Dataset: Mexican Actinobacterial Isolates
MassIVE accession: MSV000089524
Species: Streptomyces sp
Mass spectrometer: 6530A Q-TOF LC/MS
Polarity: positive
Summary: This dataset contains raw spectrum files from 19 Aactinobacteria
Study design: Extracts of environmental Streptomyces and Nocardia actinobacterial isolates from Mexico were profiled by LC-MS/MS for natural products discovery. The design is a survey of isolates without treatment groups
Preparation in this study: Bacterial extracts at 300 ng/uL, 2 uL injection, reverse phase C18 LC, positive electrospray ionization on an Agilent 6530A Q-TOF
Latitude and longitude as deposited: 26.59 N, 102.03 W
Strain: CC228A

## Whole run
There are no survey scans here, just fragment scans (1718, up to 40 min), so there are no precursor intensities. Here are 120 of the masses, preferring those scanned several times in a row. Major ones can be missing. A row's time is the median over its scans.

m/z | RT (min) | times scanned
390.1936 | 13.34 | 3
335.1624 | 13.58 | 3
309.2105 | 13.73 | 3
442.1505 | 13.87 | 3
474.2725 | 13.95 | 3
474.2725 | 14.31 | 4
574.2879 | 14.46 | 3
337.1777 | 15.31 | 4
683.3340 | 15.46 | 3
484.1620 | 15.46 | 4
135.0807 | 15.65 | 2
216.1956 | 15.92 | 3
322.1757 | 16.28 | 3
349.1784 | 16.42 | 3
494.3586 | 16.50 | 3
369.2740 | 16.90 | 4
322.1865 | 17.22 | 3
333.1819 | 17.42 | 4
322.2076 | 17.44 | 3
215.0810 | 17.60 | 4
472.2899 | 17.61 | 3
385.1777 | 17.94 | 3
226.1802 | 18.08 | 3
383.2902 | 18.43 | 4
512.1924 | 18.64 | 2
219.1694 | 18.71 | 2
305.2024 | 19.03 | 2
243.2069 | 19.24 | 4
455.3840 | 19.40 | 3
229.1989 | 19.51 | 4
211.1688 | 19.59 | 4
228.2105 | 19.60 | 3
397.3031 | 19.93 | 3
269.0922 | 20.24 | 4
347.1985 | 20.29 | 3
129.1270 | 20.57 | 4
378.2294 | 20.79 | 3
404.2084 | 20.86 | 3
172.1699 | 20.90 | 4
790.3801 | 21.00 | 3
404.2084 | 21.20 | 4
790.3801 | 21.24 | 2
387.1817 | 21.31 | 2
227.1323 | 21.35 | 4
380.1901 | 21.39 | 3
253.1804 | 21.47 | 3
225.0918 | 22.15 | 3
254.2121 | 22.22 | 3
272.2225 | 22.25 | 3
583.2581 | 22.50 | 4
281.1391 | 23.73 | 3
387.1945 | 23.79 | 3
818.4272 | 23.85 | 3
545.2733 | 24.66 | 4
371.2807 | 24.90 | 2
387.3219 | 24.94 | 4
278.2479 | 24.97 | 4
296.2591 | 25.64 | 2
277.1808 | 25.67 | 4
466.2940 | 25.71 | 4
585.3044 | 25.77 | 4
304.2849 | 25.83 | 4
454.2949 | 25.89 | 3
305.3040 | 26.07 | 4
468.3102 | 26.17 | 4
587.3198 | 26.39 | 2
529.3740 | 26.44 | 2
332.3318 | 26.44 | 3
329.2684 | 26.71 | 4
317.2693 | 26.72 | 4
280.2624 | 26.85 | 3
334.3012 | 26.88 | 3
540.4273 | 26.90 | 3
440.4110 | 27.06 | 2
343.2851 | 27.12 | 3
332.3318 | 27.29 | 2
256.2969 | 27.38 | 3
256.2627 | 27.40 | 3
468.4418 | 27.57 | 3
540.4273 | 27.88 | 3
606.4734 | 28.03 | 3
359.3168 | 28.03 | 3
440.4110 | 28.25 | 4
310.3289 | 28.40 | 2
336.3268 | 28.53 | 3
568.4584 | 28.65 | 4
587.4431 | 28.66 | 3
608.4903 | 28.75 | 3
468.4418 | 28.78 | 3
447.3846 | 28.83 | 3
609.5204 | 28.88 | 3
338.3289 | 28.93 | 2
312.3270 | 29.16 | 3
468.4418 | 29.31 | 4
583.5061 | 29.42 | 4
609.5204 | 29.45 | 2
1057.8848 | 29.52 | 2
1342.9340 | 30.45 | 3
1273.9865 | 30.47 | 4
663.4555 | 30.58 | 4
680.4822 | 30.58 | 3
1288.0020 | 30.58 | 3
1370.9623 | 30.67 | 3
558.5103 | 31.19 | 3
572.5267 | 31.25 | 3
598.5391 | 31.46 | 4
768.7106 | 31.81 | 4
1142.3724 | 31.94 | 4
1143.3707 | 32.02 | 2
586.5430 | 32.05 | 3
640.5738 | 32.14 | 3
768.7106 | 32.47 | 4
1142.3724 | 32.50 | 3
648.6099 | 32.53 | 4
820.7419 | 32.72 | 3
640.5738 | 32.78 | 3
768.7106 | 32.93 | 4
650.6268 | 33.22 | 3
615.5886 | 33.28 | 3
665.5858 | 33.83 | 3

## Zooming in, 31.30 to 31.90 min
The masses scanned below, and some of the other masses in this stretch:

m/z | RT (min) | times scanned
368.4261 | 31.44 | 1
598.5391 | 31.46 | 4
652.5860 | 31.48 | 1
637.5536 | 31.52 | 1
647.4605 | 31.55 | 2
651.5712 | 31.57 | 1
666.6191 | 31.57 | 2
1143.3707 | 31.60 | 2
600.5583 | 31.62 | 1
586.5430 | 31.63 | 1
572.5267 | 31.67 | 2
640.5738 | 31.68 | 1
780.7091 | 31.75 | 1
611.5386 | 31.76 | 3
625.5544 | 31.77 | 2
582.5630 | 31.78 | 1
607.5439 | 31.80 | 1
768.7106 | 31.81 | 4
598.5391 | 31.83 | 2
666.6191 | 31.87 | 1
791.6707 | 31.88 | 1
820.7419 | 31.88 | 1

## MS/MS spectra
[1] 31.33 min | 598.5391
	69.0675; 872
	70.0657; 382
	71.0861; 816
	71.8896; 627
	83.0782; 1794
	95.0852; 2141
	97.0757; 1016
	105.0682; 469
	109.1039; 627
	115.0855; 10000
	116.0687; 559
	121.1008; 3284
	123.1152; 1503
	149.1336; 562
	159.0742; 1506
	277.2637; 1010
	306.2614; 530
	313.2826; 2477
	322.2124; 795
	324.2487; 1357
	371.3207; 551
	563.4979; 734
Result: Ion formula probably C36H72NO5+. Much of the strong signal is not assigned to this ion.

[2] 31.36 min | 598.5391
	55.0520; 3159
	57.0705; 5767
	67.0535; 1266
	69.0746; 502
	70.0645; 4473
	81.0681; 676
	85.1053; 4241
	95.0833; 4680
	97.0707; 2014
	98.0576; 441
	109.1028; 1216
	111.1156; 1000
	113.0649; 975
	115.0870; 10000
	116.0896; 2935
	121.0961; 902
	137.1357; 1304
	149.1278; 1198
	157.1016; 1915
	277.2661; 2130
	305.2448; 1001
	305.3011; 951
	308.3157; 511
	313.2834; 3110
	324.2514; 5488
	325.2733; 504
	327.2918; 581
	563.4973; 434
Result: By mass alone: 115.0870 C5H11N2O+, 111.1156 C8H15+, 109.1028 C8H13+, 70.0645 C4H8N+, 57.0705 C4H9+. Possible markers: 70.0645 (proline immonium).

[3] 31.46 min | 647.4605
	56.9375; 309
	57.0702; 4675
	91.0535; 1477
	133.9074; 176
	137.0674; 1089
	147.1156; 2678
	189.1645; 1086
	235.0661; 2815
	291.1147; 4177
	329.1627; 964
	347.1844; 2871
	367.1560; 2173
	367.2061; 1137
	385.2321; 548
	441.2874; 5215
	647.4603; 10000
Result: Ion C42H64O3P+, likely [M+H]+ of C42H63O3P; structure open. Class: Benzene and substituted derivatives.
Annotated peaks: 57.0702 = C4H9+; 91.0535 = C7H7+; 147.1156 = C11H15+; 189.1645 = C14H21+; 647.4603 = C42H64O3P+ precursor

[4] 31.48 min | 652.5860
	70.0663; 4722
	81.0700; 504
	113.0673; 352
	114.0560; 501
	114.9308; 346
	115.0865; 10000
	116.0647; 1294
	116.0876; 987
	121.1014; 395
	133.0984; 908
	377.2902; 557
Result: By mass alone: 115.0865 C5H11N2O+, 114.0560 C5H8NO2+, 70.0663 C4H8N+. Possible markers: 70.0663 (proline immonium).

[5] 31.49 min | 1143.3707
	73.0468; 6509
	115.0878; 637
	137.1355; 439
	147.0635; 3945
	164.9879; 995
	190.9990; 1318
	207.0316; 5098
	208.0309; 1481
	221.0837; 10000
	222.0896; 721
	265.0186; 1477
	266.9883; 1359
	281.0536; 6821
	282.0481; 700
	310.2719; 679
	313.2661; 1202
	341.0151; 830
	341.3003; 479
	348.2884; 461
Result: Likely siloxane background ion.

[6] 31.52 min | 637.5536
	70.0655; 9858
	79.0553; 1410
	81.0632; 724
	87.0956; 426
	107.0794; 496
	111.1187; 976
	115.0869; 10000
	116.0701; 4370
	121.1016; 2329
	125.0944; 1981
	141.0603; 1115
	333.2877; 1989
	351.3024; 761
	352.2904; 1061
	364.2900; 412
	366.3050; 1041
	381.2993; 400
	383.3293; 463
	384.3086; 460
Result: Ion C38H73N2O5+, likely [M+H]+ of C38H72N2O5; structure open. Class: Carboxylic acids and derivatives.
Annotated peaks: 70.0655 = C4H8N+; 79.0553 = C6H7+; 111.1187 = C8H15+; 115.0869 = C5H11N2O+; 116.0701 = C5H10NO2+; 121.1016 = C9H13+; 125.0944 = C8H13O+; 351.3024 = C21H39N2O2+; 366.3050 = C22H40NO3+; 381.2993 = C23H41O4+; 383.3293 = C22H43N2O3+; 384.3086 = C22H42NO4+
Structure candidates for C38H72N2O5 [M+H]+, most likely first: CCCCCCCCCC=CCCCCCCCC(=O)OC(CCCCCC)CCCCCCC(=O)NC(CCCN)C(=O)O 0.17; CCCCCCCCCC=CCCCCCCCC(=O)OC(CCCCCCC)CCCCCC(=O)NC(CCCN)C(=O)O (in silico) 0.05; CCCCCCCCCCCC(CC(=O)NC(CCCN)C(=O)O)OC(=O)CCCCCCCCCC1CC1CCCCCC (in silico) 0.05; other 0.73

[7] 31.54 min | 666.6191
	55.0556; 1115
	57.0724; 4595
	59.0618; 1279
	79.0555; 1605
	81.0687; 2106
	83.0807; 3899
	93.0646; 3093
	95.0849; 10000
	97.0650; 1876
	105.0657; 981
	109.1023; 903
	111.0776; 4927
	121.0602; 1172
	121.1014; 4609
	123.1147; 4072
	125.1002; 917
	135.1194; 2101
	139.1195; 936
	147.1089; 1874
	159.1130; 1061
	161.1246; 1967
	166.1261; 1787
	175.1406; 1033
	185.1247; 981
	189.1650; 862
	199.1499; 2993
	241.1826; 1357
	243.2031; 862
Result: By mass alone: 109.1023 C8H13+, 79.0555 C6H7+, 59.0618 C2H7N2+, 55.0556 C4H7+.

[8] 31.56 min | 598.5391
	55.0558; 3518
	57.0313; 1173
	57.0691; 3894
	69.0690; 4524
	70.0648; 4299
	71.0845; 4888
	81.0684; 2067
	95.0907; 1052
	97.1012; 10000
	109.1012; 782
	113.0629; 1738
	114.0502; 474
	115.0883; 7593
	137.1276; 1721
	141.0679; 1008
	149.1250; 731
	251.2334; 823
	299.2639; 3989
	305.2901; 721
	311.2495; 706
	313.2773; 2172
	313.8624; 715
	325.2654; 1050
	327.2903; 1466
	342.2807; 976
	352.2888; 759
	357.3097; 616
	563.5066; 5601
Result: Precursor loses H2O + NH3 to 563.5066. By mass alone: 115.0883 C5H11N2O+, 97.1012 C7H13+, 71.0845 C5H11+, 70.0648 C4H8N+, 69.0690 C5H9+, 57.0691 C4H9+, 55.0558 C4H7+. Possible markers: 70.0648 (proline immonium).

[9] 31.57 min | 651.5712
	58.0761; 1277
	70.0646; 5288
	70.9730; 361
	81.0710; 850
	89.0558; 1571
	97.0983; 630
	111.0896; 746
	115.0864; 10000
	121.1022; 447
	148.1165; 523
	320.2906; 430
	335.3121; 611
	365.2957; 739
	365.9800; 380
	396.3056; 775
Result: By mass alone: 115.0864 C5H11N2O+, 81.0710 C6H9+, 70.0646 C4H8N+. Possible markers: 70.0646 (proline immonium).

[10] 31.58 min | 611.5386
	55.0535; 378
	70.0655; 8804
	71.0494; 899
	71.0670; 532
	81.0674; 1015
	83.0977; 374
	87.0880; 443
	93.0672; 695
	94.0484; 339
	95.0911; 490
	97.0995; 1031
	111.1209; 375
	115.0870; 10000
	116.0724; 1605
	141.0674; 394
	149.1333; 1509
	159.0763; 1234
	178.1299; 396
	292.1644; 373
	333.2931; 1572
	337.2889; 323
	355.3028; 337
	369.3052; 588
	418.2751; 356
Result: Ion C36H71N2O5+, likely [M+H]+ of C36H70N2O5; structure open.
Annotated peaks: 70.0655 = C4H8N+; 71.0494 = C4H7O+; 93.0672 = C2H9N2O2+; 97.0995 = C7H13+; 115.0870 = C5H11N2O+; 116.0724 = C5H10NO2+; 149.1333 = C11H17+; 159.0763 = C6H11N2O3+; 333.2931 = C21H37N2O+
Structure candidates for C36H70N2O5 [M+H]+, most likely first: CCCCCCCCCCCCCC(CC(=O)NC(CCCN)C(=O)O)OC(=O)CCCCCCCCCCCC(C)C (in silico) 0.09; NAOrn 15:0/16:0, CCCCCCCCCCCCCCC(=O)OC(CCCCCCCC)CCCCCCC(=O)NC(CCCN)C(=O)O 0.05; CC(C)CCCCCCCCCCCC(=O)OC(CCCCCCCCCCC(C)C)CC(=O)NC(CCCN)C(=O)O (in silico) 0.03; other 0.83

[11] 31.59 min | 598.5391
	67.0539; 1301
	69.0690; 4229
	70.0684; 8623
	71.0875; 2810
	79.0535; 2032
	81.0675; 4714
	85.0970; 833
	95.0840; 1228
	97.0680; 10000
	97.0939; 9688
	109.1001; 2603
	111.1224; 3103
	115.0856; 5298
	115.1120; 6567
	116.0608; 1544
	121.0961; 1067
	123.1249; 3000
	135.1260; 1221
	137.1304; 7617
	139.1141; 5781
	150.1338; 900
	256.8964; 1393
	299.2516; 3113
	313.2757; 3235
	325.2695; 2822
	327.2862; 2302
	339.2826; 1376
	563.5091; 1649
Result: [M+NH4]+ of DG 33:1, C36H68O5 (rule-based lipid annotation).
Annotated peaks: 67.0539 = C5H7+; 69.0690 = C5H9+; 71.0875 = C5H11+; 79.0535 = C6H7+; 95.0840 = C7H11+; 109.1001 = C8H13+; 115.1120 = C7H15O+; 313.2757 = C19H37O3+; 327.2862 = C20H39O3+; 563.5091 = C36H67O4+ (H2O + NH3 lost)

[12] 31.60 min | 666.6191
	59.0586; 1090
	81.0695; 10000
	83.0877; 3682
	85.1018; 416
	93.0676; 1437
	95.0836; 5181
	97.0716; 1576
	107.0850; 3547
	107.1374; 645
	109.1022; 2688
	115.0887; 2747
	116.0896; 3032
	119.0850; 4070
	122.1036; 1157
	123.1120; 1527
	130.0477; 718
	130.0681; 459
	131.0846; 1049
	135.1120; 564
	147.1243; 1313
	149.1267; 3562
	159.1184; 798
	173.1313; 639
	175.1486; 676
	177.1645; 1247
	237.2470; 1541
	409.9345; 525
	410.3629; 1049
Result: Ion formula probably C45H80NO2+. Much of the strong signal is not assigned to this ion.

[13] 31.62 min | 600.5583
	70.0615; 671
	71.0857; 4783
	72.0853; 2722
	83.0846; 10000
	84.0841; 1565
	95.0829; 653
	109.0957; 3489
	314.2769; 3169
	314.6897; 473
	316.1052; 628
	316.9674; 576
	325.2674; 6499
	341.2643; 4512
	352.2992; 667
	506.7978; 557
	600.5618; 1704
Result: By mass alone: 83.0846 C6H11+, 71.0857 C5H11+.

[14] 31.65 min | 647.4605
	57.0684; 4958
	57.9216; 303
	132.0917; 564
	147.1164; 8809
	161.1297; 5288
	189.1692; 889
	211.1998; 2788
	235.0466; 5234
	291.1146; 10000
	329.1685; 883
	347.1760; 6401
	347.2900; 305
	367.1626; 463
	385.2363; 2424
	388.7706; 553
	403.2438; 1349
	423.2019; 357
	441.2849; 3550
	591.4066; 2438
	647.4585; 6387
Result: [M+H]+ of C42H63O3P; best candidate, uncertain: Irgafos 168, CC(C)(C)c1ccc(OP(Oc2ccc(C(C)(C)C)cc2C(C)(C)C)Oc2ccc(C(C)(C)C)cc2C(C)(C)C)c(C(C)(C)C)c1. Class: Benzene and substituted derivatives.
Annotated peaks: 57.0684 = C4H9+; 147.1164 = C11H15+; 403.2438 = C24H36O3P+; 647.4585 = C42H64O3P+ precursor
Structure candidates for C42H63O3P [M+H]+, most likely first: Irgafos 168, CC(C)(C)c1ccc(OP(Oc2ccc(C(C)(C)C)cc2C(C)(C)C)Oc2ccc(C(C)(C)C)cc2C(C)(C)C)c(C(C)(C)C)c1 0.59; tris(3,5-ditert-butylphenyl) phosphite, CC(C)(C)c1cc(OP(Oc2cc(C(C)(C)C)cc(C(C)(C)C)c2)Oc2cc(C(C)(C)C)cc(C(C)(C)C)c2)cc(C(C)(C)C)c1 0.04; other 0.37

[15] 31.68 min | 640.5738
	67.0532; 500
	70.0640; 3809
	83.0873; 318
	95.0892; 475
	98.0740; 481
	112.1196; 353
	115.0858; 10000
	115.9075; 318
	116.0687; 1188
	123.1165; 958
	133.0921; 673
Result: By mass alone: 115.0858 C5H11N2O+, 70.0640 C4H8N+. Possible markers: 70.0640 (proline immonium).

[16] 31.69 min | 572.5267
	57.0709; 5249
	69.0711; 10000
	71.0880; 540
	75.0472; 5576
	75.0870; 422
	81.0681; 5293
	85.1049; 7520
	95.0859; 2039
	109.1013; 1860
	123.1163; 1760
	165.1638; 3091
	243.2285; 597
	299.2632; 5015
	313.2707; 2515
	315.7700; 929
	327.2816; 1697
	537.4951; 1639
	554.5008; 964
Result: Ion formula C34H70NO5+; adduct and structure open.
Annotated peaks: 57.0709 = C4H9+; 69.0711 = C5H9+; 81.0681 = C6H9+; 95.0859 = C7H11+; 109.1013 = C8H13+; 123.1163 = C9H15+; 165.1638 = C12H21+; 313.2707 = C19H37O3+

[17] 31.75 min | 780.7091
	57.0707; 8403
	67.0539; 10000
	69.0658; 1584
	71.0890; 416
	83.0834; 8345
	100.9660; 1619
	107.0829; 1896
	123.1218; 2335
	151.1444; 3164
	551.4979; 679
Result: Ion C48H94NO6+, likely [M+NH4]+ of C48H90O6; structure open. Much of the strong signal is not assigned to this ion.

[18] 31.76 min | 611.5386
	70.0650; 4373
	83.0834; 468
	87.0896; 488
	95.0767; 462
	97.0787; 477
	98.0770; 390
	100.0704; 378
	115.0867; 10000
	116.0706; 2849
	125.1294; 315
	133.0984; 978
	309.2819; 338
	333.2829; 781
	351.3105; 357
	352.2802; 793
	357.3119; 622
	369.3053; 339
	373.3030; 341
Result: Ion C36H71N2O5+, likely [M+H]+ of C36H70N2O5; structure open.
Annotated peaks: 70.0650 = C4H8N+; 115.0867 = C5H11N2O+; 116.0706 = C5H10NO2+; 133.0984 = C5H13N2O2+; 333.2829 = C22H37O2+; 357.3119 = C20H41N2O3+
Structure candidates for C36H70N2O5 [M+H]+, most likely first: CCCCCCCCCCCCCCCC(=O)OC(CCCCCCC)CCCCCCC(=O)NC(CCCN)C(=O)O 0.09; CCCCCCCCCCCCCCCC(=O)OC(CCCCCCCCCCCC)CC(=O)NC(CCCN)C(=O)O (in silico) 0.06; other 0.85

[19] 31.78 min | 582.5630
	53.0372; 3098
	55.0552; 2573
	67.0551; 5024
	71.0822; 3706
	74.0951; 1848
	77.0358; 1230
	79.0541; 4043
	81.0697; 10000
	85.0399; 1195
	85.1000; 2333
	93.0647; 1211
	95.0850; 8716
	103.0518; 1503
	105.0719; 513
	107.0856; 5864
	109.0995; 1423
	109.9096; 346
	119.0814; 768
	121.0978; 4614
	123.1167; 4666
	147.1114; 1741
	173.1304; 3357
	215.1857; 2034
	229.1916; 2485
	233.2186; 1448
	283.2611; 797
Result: By mass alone: 147.1114 C6H15N2O2+, 85.1000 C6H13+, 85.0399 C3H5N2O+, 74.0951 C4H12N+, 67.0551 C5H7+, 55.0552 C4H7+. Formula candidates: C40H72NO+ 0.41.

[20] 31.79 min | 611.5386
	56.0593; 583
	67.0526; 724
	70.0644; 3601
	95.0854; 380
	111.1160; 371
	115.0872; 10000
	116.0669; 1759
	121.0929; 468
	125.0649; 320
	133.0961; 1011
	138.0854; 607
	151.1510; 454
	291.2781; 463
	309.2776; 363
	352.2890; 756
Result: Ion C36H71N2O5+, likely [M+H]+ of C36H70N2O5; structure open.
Annotated peaks: 67.0526 = C5H7+; 70.0644 = C4H8N+; 115.0872 = C5H11N2O+; 133.0961 = C5H13N2O2+; 291.2781 = C19H35N2+; 352.2890 = C21H38NO3+
Structure candidates for C36H70N2O5 [M+H]+, most likely first: CCCCCCCCCCCCCCCC(=O)OC(CCCCCCC)CCCCCCC(=O)NC(CCCN)C(=O)O 0.09; CCCCCCCCCCCCCCCC(=O)OC(CCCCCCCCCCCC)CC(=O)NC(CCCN)C(=O)O (in silico) 0.06; other 0.85

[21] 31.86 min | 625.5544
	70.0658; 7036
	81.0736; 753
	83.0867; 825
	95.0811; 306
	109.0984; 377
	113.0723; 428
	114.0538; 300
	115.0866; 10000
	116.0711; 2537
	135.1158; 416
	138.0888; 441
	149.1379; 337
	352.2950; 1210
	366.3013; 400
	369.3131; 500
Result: Ion C37H73N2O5+, likely [M+H]+ of C37H72N2O5; structure open. Class: Carboxylic acids and derivatives.
Annotated peaks: 70.0658 = C4H8N+; 83.0867 = C6H11+; 113.0723 = C5H9N2O+; 115.0866 = C5H11N2O+; 116.0711 = C5H10NO2+; 135.1158 = C10H15+; 369.3131 = C21H41N2O3+
Structure candidates for C37H72N2O5 [M+H]+, most likely first: Ornithine-containing lipid, CC(C)CCCCCCCCCCCC(=O)OC(CCCCCCCCCCCC(C)C)CC(=O)NC(CCCN)C(=O)O 0.13; 5-amino-2-(9-decanoyloxydocosanoylamino)pentanoic acid, CCCCCCCCCCCCCC(CCCCCCCC(=O)NC(CCCN)C(=O)O)OC(=O)CCCCCCCCC 0.03; CCCCCCCCCCCCCCCC(=O)OC(CCCCCCCC)CCCCCCC(=O)NC(CCCN)C(=O)O 0.03; other 0.81

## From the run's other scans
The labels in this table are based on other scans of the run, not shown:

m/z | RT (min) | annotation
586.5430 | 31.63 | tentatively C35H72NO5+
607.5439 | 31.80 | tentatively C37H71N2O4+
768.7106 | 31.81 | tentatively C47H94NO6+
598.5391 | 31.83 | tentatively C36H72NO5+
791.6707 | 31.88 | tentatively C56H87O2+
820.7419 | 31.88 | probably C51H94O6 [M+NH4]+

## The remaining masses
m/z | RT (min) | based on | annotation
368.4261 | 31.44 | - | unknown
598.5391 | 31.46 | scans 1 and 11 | DG 33:1, C36H68O5 [M+NH4]+
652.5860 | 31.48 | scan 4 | unknown
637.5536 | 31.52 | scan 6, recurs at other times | probably C38H72N2O5 [M+H]+ (perhaps background, or a peak's tail)
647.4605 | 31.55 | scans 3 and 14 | tentatively Irgafos 168, C42H63O3P [M+H]+, usually a lab contaminant
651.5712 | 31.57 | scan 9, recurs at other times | unknown (perhaps background, or a peak's tail)
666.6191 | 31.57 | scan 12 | tentatively C45H80NO2+ (the spectrum may be mixed)
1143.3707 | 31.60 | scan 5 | probably a siloxane background ion
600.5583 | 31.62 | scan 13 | unknown
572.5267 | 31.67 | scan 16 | C34H70NO5+
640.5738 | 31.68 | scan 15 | unknown
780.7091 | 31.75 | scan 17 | probably C48H90O6 [M+NH4]+ (the spectrum may be mixed)
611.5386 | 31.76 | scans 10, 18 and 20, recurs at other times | probably C36H70N2O5 [M+H]+ (perhaps background, or a peak's tail)
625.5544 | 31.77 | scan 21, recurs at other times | probably C37H72N2O5 [M+H]+ (perhaps background, or a peak's tail)
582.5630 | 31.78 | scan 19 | unknown
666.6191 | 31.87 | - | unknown